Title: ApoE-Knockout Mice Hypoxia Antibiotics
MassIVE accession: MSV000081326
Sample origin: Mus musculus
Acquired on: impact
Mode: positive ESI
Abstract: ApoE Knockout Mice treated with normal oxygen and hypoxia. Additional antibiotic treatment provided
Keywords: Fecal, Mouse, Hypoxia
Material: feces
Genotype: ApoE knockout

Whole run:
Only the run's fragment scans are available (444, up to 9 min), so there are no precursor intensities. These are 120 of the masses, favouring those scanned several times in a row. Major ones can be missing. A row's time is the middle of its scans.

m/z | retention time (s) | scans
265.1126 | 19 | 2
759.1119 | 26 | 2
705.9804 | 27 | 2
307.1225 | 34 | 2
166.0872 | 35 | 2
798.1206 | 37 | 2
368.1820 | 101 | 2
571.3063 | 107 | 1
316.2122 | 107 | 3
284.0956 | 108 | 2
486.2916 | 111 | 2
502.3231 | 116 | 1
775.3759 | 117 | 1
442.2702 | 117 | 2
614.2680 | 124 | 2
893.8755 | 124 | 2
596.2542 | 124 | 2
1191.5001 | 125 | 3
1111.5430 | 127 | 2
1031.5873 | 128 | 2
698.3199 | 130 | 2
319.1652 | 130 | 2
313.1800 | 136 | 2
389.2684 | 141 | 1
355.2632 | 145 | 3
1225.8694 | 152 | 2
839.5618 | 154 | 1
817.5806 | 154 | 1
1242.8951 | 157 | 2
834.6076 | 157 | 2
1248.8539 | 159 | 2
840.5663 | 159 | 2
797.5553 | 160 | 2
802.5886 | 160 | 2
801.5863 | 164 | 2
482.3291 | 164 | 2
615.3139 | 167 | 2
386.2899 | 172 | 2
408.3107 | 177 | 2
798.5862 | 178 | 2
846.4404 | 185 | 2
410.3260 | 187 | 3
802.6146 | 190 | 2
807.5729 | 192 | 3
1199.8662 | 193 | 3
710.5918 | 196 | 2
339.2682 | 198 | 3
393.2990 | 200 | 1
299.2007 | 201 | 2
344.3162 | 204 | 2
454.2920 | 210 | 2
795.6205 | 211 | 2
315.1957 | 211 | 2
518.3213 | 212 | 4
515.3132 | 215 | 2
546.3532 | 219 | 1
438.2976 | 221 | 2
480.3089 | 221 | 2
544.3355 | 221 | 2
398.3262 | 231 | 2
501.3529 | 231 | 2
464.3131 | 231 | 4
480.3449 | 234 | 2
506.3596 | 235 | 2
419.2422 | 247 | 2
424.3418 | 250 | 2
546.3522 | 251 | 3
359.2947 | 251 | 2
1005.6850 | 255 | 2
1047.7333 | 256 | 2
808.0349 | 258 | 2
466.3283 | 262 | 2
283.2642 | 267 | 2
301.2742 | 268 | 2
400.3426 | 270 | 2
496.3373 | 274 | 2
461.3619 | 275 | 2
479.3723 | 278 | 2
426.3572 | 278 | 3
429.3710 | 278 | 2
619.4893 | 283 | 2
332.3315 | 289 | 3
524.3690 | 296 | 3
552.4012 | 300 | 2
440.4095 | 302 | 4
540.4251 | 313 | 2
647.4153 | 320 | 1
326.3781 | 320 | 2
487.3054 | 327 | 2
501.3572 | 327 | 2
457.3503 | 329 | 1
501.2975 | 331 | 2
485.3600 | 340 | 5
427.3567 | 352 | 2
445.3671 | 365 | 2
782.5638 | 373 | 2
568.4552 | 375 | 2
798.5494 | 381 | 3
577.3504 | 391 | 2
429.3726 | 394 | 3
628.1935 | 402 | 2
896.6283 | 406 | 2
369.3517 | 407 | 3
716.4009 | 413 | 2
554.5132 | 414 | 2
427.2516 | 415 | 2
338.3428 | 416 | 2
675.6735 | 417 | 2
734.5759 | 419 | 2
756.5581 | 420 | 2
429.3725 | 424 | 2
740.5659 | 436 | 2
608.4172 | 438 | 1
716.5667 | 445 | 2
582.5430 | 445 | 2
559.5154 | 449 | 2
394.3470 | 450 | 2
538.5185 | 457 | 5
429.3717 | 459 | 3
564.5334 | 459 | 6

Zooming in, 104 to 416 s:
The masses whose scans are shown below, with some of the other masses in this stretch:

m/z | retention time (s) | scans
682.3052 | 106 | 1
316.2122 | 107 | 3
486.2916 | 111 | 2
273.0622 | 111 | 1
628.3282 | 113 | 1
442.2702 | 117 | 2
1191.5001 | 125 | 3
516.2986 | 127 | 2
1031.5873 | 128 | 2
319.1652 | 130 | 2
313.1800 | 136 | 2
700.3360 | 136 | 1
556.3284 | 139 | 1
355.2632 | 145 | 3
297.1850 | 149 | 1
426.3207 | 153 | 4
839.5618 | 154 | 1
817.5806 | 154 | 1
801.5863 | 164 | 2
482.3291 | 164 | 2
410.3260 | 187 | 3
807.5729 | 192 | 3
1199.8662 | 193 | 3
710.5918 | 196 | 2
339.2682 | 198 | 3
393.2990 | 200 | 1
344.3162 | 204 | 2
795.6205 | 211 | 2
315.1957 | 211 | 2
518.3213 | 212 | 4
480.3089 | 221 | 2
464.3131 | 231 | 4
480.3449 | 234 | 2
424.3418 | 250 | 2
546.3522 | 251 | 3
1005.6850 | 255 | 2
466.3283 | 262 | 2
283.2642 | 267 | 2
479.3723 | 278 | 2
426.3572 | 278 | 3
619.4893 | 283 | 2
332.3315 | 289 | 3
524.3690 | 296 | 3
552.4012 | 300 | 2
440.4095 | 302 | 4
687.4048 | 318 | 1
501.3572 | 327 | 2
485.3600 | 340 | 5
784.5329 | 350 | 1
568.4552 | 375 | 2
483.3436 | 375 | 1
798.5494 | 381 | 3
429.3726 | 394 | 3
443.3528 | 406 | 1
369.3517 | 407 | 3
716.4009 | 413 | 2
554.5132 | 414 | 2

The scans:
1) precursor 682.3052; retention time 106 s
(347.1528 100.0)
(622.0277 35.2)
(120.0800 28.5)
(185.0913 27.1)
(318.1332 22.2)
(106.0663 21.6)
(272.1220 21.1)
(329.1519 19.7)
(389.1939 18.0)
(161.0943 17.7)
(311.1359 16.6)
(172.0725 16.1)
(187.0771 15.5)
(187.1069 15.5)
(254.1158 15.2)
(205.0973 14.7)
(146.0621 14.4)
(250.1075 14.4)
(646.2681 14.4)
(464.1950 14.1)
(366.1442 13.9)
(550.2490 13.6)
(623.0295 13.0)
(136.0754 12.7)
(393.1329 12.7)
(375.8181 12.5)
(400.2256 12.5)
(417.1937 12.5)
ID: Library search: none. No formula scored well. By mass alone: 106.0663 C7H8N+.

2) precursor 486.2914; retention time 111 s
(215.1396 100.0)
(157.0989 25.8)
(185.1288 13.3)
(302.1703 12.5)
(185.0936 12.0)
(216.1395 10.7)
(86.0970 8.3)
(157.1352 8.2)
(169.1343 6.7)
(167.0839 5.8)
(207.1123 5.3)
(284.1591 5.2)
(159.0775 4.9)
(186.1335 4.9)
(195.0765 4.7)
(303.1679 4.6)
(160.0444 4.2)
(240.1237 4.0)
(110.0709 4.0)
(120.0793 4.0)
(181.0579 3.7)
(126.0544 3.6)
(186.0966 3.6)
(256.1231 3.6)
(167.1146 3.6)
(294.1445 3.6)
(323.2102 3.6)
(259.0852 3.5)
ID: Ion C22H40N5O7+, likely [M+H]+ of C22H39N5O7; structure open. (p = 0.95). Class: Polypeptides.
Possible structures for C22H39N5O7 [M+H]+ (probability):
9% CC(C)CC(N)C(=O)NC(C)C(=O)NC(CO)C(=O)N1CCCC1C(=O)NC(C(=O)O)C(C)C (in silico)
3% CC(C)CC(NC(=O)C(C)N)C(=O)NC(CO)C(=O)N1CCCC1C(=O)NC(C(=O)O)C(C)C (in silico)
88% other
Assigned peaks:
86.0970: C5H12N+
157.0989: C7H13N2O2+
157.1352: C8H17N2O+
159.0775: C6H11N2O3+
169.1343: C9H17N2O+
185.0936: C8H13N2O3+
185.1288: C9H17N2O2+
195.0765: C9H11N2O3+
207.1123: C11H15N2O2+
215.1396: C10H19N2O3+
216.1395: C14H18NO+
303.1679: C12H23N4O5+

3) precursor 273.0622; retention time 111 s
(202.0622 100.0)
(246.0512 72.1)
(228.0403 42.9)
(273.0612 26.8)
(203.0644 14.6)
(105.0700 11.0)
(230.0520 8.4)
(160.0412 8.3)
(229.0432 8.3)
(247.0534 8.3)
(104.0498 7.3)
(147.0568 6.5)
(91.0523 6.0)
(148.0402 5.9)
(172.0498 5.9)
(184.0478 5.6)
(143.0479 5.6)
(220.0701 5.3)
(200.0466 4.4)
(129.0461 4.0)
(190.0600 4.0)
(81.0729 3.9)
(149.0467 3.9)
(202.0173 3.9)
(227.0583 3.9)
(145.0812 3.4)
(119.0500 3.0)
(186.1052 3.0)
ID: Ion C12H9N4O4+, likely [M+H]+ of C12H8N4O4; structure open. (p = 0.97). Class: Pteridines and derivatives.
Possible structures for C12H8N4O4 [M+H]+ (probability):
25% 10-methyl-2,4-dioxobenzo[g]pteridine-7-carboxylic acid, Cn1c2nc(=O)[nH]c(=O)c-2nc2cc(C(=O)O)ccc21
18% 7-methyl-2,4-dioxo-1H-benzo[g]pteridine-8-carboxylic acid, Cc1cc2nc3c(=O)[nH]c(=O)[nH]c3nc2cc1C(=O)O
11% 8-methyl-2,4-dioxo-1H-benzo[g]pteridine-7-carboxylic acid, Cc1cc2nc3[nH]c(=O)[nH]c(=O)c3nc2cc1C(=O)O
5% 4-(2,6-dioxo-3,5-dihydropurin-8-yl)benzoic acid, O=C1NC(=O)C2N=C(c3ccc(C(=O)O)cc3)N=C2N1
41% other
Assigned peaks:
104.0498: C7H6N+
129.0461: C8H5N2+
147.0568: C8H7N2O+
148.0402: C8H6NO2+
172.0498: C9H6N3O+
200.0466: C10H6N3O2+
202.0622: C10H8N3O2+
228.0403: C11H6N3O3+
246.0512: C11H8N3O4+
273.0612: C12H9N4O4+ (precursor)

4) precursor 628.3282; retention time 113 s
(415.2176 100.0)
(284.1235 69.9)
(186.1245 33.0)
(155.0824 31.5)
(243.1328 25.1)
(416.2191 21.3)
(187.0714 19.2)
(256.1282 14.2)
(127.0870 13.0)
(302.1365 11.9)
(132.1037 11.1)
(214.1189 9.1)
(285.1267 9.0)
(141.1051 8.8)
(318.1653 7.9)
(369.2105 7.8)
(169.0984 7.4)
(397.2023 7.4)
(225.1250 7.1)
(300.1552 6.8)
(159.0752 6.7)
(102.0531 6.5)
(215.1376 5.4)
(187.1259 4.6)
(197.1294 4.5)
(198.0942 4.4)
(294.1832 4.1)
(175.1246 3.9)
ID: Ion C27H46N7O10+, likely [M+H]+ of C27H45N7O10; structure open. (p = 0.97).
Possible structures for C27H45N7O10 [M+H]+ (probability):
8% CCC(C)C(NC(=O)C(CCC(=O)O)NC(=O)CNC(=O)C1CCCN1C(=O)C(NC(=O)C(N)CC(N)=O)C(C)C)C(=O)O (in silico)
3% CC(C)CC(NC(=O)C(CCC(=O)O)NC(=O)CNC(=O)C1CCCN1C(=O)C(NC(=O)C(N)CC(N)=O)C(C)C)C(=O)O (in silico)
89% other
Assigned peaks:
127.0870: C6H11N2O+
155.0824: C7H11N2O2+
169.0984: C8H13N2O2+
186.1245: C8H16N3O2+
187.0714: C7H11N2O4+
197.1294: C10H17N2O2+
214.1189: C9H16N3O3+
225.1250: C11H17N2O3+
294.1832: C15H24N3O3+

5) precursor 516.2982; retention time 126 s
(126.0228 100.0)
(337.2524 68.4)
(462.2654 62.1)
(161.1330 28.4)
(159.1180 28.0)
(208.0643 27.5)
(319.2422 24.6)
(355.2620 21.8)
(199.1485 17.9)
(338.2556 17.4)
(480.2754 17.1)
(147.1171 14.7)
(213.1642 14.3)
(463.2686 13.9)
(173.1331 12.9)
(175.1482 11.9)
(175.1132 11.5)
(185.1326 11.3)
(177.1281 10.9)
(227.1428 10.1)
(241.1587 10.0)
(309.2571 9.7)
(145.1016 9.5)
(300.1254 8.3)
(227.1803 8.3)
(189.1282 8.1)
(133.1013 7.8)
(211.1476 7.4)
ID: Ion formula C26H46NO7S+; adduct and structure open. (p = 1.00).
Assigned peaks:
126.0228: C2H8NO3S+
133.1013: C10H13+
145.1016: C11H13+
147.1171: C11H15+
159.1180: C12H15+
161.1330: C12H17+
173.1331: C13H17+
175.1132: C12H15O+
175.1482: C13H19+
177.1281: C12H17O+
185.1326: C14H17+
189.1282: C13H17O+
199.1485: C15H19+
208.0643: C7H14NO4S+
211.1476: C16H19+
213.1642: C16H21+
227.1428: C16H19O+
227.1803: C17H23+
241.1587: C17H21O+
300.1254: C14H22NO4S+
309.2571: C23H33+
319.2422: C24H31+
337.2524: C24H33O+
355.2620: C24H35O2+
480.2754: C26H42NO5S+

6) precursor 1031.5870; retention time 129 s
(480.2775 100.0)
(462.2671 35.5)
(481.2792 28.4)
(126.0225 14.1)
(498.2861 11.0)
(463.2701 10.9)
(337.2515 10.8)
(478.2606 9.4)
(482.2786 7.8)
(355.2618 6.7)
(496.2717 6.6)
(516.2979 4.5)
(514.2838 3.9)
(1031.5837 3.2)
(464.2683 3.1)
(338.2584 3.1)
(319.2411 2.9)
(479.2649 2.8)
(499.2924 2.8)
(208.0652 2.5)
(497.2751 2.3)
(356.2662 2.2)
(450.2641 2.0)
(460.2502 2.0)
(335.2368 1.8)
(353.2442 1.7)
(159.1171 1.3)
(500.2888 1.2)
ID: Ion formula C52H91N2O14S2+; adduct and structure open. (p = 1.00). Class: Steroids and steroid derivatives.
Assigned peaks:
126.0225: C2H8NO3S+
1031.5837: C52H91N2O14S2+ (precursor)

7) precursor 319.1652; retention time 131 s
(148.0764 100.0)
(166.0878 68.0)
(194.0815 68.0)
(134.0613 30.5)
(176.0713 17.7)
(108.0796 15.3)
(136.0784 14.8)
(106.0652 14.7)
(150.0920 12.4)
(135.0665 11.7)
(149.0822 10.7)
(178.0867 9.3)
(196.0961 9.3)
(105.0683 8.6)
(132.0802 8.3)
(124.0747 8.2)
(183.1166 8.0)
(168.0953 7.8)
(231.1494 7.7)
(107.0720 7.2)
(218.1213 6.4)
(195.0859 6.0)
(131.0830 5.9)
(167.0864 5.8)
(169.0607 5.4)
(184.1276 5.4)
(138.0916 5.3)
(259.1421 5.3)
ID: Ion C17H23N2O4+, likely [M+H]+ of C17H22N2O4; structure open. (p = 0.84).
Assigned peaks:
106.0652: C7H8N+
131.0830: C5H11N2O2+
132.0802: C9H10N+
134.0613: C8H8NO+
138.0916: C8H12NO+
148.0764: C9H10NO+
150.0920: C9H12NO+
166.0878: C9H12NO2+
167.0864: C13H11+
169.0607: C7H9N2O3+
176.0713: C10H10NO2+
178.0867: C10H12NO2+
183.1166: C14H15+
194.0815: C10H12NO3+
196.0961: C10H14NO3+
231.1494: C14H19N2O+

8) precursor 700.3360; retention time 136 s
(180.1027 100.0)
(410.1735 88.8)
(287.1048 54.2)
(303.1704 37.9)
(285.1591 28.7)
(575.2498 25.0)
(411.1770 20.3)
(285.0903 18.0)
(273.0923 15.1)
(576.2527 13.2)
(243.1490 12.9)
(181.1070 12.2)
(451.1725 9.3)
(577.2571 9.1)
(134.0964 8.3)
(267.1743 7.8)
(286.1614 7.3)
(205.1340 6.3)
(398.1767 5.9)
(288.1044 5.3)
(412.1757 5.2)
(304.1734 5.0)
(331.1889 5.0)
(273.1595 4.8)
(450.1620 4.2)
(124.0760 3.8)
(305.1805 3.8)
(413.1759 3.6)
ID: Ion C35H50N5O8S+, likely [M+H]+ of C35H49N5O8S; structure open. (p = 0.91). Class: Tetrapyrroles and derivatives.
Possible structures for C35H49N5O8S [M+H]+ (probability):
6% CCC1=C(C)C(Cc2[nH]c(Cc3[nH]c(CC4NC(=O)C(C)=C4CC)c(C)c3CCC(=O)O)c(CCC(=O)NCCS(=O)(=O)O)c2C)NC1=O (in silico)
5% CCC1=C(C)C(Cc2[nH]c(Cc3[nH]c(CC4NC(=O)C(C)=C4CC)c(C)c3CCC(=O)NCCS(=O)(=O)O)c(CCC(=O)O)c2C)NC1=O (in silico)
89% other
Assigned peaks:
134.0964: C9H12N+
180.1027: C10H14NO2+
205.1340: C12H17N2O+
243.1490: C15H19N2O+
273.1595: C16H21N2O2+
303.1704: C17H23N2O3+
451.1725: C25H27N2O4S+

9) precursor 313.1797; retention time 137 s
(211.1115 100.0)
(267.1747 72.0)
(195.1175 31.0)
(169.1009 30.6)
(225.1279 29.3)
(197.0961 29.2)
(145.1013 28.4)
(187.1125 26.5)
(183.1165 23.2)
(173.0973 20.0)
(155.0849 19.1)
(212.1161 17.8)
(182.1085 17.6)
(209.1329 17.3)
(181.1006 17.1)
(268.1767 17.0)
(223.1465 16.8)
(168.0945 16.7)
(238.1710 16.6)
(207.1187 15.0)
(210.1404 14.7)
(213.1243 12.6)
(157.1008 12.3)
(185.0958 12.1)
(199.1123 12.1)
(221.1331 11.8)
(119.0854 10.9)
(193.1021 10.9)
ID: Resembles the [M+H-H2O]+ spectrum of 9-hydroxy-1,4a-dimethyl-7-propan-2-yl-2,3,4,9,10,10a-hexahydrophenanthrene-1-carboxylic acid (CC(C)c1ccc2c(c1)C(O)CC1C(C)(C(=O)O)CCCC21C, m/z 299.2006); the precursor differs by +O -H2. Ion formula C20H25O3+. The link is tentative.
Assigned peaks:
145.1013: C11H13+
155.0849: C12H11+
157.1008: C12H13+
168.0945: C13H12+•
169.1009: C13H13+
173.0973: C12H13O+
181.1006: C14H13+
182.1085: C14H14+•
183.1165: C14H15+
185.0958: C13H13O+
187.1125: C13H15O+
195.1175: C15H15+
197.0961: C14H13O+
199.1123: C14H15O+
209.1329: C16H17+
210.1404: C16H18+•
211.1115: C15H15O+
221.1331: C17H17+
225.1279: C16H17O+
267.1747: C19H23O+

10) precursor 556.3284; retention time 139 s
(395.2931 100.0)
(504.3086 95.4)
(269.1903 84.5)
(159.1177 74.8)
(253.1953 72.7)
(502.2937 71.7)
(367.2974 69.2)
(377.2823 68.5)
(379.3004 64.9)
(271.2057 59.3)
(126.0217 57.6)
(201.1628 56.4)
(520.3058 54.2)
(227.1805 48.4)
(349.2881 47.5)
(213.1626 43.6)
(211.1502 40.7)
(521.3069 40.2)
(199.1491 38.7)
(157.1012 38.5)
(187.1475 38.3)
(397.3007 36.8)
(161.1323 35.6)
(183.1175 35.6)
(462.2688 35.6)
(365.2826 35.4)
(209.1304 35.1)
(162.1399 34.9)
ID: Ion formula C29H50NO7S+; adduct and structure open. (p = 1.00).
Assigned peaks:
126.0217: C2H8NO3S+
157.1012: C12H13+
159.1177: C12H15+
161.1323: C12H17+
162.1399: C12H18+•
183.1175: C14H15+
187.1475: C14H19+
199.1491: C15H19+
201.1628: C15H21+
211.1502: C16H19+
227.1805: C17H23+
253.1953: C19H25+
269.1903: C19H25O+
271.2057: C19H27O+
349.2881: C26H37+
365.2826: C26H37O+
377.2823: C27H37O+
379.3004: C27H39O+
395.2931: C27H39O2+
462.2688: C26H40NO4S+
502.2937: C26H46O7S+•

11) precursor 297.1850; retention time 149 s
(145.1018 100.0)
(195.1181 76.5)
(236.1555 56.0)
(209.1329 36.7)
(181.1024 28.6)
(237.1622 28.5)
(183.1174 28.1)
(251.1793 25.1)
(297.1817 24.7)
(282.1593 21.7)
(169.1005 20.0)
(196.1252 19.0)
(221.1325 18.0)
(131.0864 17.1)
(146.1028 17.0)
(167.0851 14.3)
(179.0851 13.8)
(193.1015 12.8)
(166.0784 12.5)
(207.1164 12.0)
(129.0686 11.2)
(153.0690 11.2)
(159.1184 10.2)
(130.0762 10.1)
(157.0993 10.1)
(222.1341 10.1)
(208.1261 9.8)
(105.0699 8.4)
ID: Ion formula C20H25O2+; adduct and structure open. (p = 1.00).
Assigned peaks:
105.0699: C8H9+
131.0864: C10H11+
145.1018: C11H13+
159.1184: C12H15+
166.0784: C13H10+•
167.0851: C13H11+
169.1005: C13H13+
179.0851: C14H11+
181.1024: C14H13+
183.1174: C14H15+
193.1015: C15H13+
195.1181: C15H15+
196.1252: C15H16+•
207.1164: C16H15+
209.1329: C16H17+
221.1325: C17H17+
236.1555: C18H20+•
251.1793: C19H23+

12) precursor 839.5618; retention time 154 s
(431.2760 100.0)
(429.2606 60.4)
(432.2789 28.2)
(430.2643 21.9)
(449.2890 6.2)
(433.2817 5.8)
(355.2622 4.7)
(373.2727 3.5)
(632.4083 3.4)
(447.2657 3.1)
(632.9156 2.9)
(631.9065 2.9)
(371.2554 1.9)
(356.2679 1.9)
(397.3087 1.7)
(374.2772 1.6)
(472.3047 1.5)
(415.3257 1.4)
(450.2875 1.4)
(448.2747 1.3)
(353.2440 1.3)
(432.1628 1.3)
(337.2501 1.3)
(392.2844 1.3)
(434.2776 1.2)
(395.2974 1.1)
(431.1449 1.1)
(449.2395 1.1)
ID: Ion formula C48H80NaO10+; adduct and structure open. (p = 1.00)

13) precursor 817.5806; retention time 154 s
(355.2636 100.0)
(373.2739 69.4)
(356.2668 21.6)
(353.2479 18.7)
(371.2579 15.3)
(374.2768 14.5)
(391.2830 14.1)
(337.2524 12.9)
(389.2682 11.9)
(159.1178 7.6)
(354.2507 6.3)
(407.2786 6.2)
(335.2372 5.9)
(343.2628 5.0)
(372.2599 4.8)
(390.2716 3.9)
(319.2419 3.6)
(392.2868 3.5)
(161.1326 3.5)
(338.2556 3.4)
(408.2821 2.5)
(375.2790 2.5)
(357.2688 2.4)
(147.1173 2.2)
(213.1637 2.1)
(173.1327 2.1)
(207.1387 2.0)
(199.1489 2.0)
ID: Ion formula C48H81O10+; adduct and structure open. (p = 1.00). Class: Steroids and steroid derivatives.
Assigned peaks:
159.1178: C12H15+
335.2372: C24H31O+
337.2524: C24H33O+
343.2628: C23H35O2+
353.2479: C24H33O2+
355.2636: C24H35O2+
371.2579: C24H35O3+
373.2739: C24H37O3+
389.2682: C24H37O4+
391.2830: C24H39O4+
407.2786: C24H39O5+

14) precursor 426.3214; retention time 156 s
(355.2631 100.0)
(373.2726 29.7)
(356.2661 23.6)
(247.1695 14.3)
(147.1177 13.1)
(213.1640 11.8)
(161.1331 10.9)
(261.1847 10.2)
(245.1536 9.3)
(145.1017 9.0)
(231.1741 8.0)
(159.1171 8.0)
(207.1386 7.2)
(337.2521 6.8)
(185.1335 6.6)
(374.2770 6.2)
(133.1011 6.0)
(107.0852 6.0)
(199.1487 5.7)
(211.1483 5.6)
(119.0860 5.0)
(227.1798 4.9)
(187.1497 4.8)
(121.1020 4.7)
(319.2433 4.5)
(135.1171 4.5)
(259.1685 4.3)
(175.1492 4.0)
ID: [M+NH4]+ of C24H40O5. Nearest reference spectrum cholic acid, CC(CCC(=O)O)C1CCC2C3C(O)CC4CC(O)CCC4(C)C3CC(O)C12C; the fit is partial, so an isomer is as likely.
Assigned peaks:
107.0852: C8H11+
119.0860: C9H11+
121.1020: C9H13+
133.1011: C10H13+
135.1171: C10H15+
145.1017: C11H13+
147.1177: C11H15+
159.1171: C12H15+
161.1331: C12H17+
175.1492: C13H19+
185.1335: C14H17+
187.1497: C14H19+
199.1487: C15H19+
207.1386: C13H19O2+
211.1483: C16H19+
213.1640: C16H21+
227.1798: C17H23+
337.2521: C24H33O+
355.2631: C24H35O2+
373.2726: C24H37O3+

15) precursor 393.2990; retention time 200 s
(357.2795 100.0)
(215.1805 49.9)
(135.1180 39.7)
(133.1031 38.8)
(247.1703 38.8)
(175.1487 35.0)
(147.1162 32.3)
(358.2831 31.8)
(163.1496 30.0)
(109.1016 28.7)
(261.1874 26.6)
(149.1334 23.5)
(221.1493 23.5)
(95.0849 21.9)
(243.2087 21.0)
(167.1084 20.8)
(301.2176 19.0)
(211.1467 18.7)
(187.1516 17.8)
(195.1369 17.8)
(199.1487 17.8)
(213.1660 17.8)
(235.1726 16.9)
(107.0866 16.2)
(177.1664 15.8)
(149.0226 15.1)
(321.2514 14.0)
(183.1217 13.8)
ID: Level 3: C24H40O4 | [M+H]+ | Deoxycholic acid or isomer | C(=O)(O)CCC(C)C1CCC2C3CCC4CC(O)CCC4(C)C3CC(O)C12C The isomer CC(CCC(=O)O)C1CCC2C3CCC4C(O)C(O)CCC4(C)C3CCC12C fits about as well.
Assigned peaks:
95.0849: C7H11+
107.0866: C8H11+
109.1016: C8H13+
135.1180: C10H15+
147.1162: C11H15+
149.0226: C8H5O3+
149.1334: C11H17+
163.1496: C12H19+
175.1487: C13H19+
215.1805: C16H23+
247.1703: C16H23O2+
261.1874: C17H25O2+
357.2795: C24H37O2+

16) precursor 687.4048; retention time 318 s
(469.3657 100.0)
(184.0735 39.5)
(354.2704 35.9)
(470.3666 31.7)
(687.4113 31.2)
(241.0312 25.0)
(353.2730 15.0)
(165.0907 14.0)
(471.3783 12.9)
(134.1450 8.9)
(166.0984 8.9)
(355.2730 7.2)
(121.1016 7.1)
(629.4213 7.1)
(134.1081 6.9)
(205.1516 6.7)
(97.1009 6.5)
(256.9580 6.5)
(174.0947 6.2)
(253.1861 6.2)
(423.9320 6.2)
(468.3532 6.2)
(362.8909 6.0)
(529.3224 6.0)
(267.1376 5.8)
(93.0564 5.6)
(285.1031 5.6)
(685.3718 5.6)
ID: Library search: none. No formula scored well. By mass alone: 121.1016 C9H13+, 97.1009 C7H13+.

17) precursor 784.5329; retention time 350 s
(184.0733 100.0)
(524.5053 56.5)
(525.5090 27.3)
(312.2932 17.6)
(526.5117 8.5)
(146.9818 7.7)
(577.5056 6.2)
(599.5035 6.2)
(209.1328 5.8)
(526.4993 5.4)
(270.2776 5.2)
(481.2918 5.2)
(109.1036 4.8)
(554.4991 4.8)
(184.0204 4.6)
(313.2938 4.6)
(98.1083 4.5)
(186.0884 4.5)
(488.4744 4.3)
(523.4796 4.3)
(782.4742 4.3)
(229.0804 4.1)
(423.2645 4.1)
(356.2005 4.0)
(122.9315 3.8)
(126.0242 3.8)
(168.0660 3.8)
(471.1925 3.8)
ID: Ion C39H79NO12P+, likely [M+H]+ of C39H78NO12P; structure open. (p = 0.87). Class: Sphingolipids. This scan alone may not settle the call.
Assigned peaks:
184.0733: C5H15NO4P+
186.0884: C5H17NO4P+
209.1328: C16H17+
423.2645: C24H40O4P+
481.2918: C23H46O8P+
524.5053: C33H66NO3+
526.4993: C36H64NO+
577.5056: C33H69O7+

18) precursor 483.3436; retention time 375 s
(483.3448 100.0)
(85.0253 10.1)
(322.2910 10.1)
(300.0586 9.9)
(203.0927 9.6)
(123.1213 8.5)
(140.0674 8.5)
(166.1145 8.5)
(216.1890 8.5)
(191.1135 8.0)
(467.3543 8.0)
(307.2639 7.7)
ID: Ion formula probably C29H48NaO4+. Another ion of the same compound would help confirm this.

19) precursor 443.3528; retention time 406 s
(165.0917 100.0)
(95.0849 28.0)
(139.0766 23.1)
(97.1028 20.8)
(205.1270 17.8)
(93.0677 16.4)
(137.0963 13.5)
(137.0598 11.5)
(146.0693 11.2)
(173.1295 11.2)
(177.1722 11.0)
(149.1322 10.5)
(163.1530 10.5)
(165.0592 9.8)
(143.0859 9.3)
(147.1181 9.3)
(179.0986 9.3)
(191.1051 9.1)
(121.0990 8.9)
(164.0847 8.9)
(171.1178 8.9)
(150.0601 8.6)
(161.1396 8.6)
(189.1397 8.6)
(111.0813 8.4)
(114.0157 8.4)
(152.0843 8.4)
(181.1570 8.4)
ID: Ion formula probably C29H47O3+. (p = 0.80).
Assigned peaks:
95.0849: C7H11+
111.0813: C7H11O+
137.0598: C8H9O2+
137.0963: C9H13O+
139.0766: C8H11O2+
143.0859: C11H11+
147.1181: C11H15+
149.1322: C11H17+
165.0917: C10H13O2+
171.1178: C13H15+

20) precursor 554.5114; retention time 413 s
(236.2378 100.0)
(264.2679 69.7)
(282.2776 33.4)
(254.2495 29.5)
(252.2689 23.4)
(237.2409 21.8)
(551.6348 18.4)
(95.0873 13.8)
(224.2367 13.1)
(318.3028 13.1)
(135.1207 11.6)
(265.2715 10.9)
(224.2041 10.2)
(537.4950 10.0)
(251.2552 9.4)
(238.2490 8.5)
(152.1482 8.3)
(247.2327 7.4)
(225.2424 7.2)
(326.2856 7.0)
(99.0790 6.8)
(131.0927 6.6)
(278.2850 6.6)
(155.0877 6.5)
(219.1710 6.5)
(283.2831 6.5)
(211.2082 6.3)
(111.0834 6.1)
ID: Ion formula probably C34H68NO4+. (p = 0.78).
Assigned peaks:
224.2367: C15H30N+
236.2378: C16H30N+
252.2689: C17H34N+
254.2495: C16H32NO+
264.2679: C18H34N+
278.2850: C19H36N+
318.3028: C18H40NO3+

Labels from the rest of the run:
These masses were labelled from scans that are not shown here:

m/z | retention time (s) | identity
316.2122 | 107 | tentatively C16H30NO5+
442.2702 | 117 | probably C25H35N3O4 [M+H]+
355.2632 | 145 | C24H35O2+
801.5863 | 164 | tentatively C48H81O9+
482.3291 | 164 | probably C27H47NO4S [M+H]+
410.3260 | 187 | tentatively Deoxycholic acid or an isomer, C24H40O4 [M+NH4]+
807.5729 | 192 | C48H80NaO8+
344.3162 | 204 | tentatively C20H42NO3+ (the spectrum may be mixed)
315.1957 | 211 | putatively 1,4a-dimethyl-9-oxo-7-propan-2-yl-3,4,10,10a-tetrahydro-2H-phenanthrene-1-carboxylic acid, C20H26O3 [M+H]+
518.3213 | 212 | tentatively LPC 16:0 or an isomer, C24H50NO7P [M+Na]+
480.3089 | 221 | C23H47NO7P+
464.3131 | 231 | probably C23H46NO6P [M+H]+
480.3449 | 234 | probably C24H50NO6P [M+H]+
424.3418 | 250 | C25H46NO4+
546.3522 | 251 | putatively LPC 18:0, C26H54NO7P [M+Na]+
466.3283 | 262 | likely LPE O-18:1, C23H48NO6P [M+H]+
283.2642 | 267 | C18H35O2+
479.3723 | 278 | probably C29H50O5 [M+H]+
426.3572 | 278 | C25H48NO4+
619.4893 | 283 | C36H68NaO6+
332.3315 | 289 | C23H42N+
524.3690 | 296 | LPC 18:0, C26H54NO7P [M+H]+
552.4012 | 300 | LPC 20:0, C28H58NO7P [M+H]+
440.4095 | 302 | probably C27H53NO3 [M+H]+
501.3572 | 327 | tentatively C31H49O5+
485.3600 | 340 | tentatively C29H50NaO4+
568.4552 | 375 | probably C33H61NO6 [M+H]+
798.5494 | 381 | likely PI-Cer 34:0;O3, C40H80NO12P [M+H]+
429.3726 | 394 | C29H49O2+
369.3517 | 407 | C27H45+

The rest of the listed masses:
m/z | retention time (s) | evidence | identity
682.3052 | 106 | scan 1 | unknown
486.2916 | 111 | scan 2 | probably C22H39N5O7 [M+H]+
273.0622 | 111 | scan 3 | probably C12H8N4O4 [M+H]+
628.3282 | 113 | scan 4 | probably C27H45N7O10 [M+H]+
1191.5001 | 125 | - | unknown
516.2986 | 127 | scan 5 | C26H46NO7S+
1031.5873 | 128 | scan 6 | C52H91N2O14S2+
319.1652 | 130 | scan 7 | probably C17H22N2O4 [M+H]+
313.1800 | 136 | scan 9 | C20H25O3+
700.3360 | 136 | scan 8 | probably C35H49N5O8S [M+H]+
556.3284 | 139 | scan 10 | C29H50NO7S+
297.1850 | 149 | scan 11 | C20H25O2+
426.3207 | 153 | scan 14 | tentatively cholic acid or an isomer, C24H40O5 [M+NH4]+
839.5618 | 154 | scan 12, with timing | probably [2M+Na]+ of the molecule that gives 426.3207 (tentatively cholic acid or an isomer)
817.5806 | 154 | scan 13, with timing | probably [2M+H]+ of the molecule that gives 426.3207 (tentatively cholic acid or an isomer)
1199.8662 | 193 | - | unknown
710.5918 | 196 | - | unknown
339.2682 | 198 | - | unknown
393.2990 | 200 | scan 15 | tentatively Deoxycholic acid or an isomer, C24H40O4 [M+H]+
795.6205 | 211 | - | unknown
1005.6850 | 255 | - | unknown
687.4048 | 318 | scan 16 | unknown
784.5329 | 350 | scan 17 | probably C39H78NO12P [M+H]+
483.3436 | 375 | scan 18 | tentatively C29H48NaO4+
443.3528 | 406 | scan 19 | tentatively C29H47O3+
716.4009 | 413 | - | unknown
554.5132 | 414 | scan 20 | tentatively C34H68NO4+

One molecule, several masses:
- At 153 s, 3 masses probably come from one molecule, tentatively cholic acid or an isomer (C24H40O5): 426.3207 [M+NH4]+, 817.5806 [2M+H]+ and 839.5618 [2M+Na]+.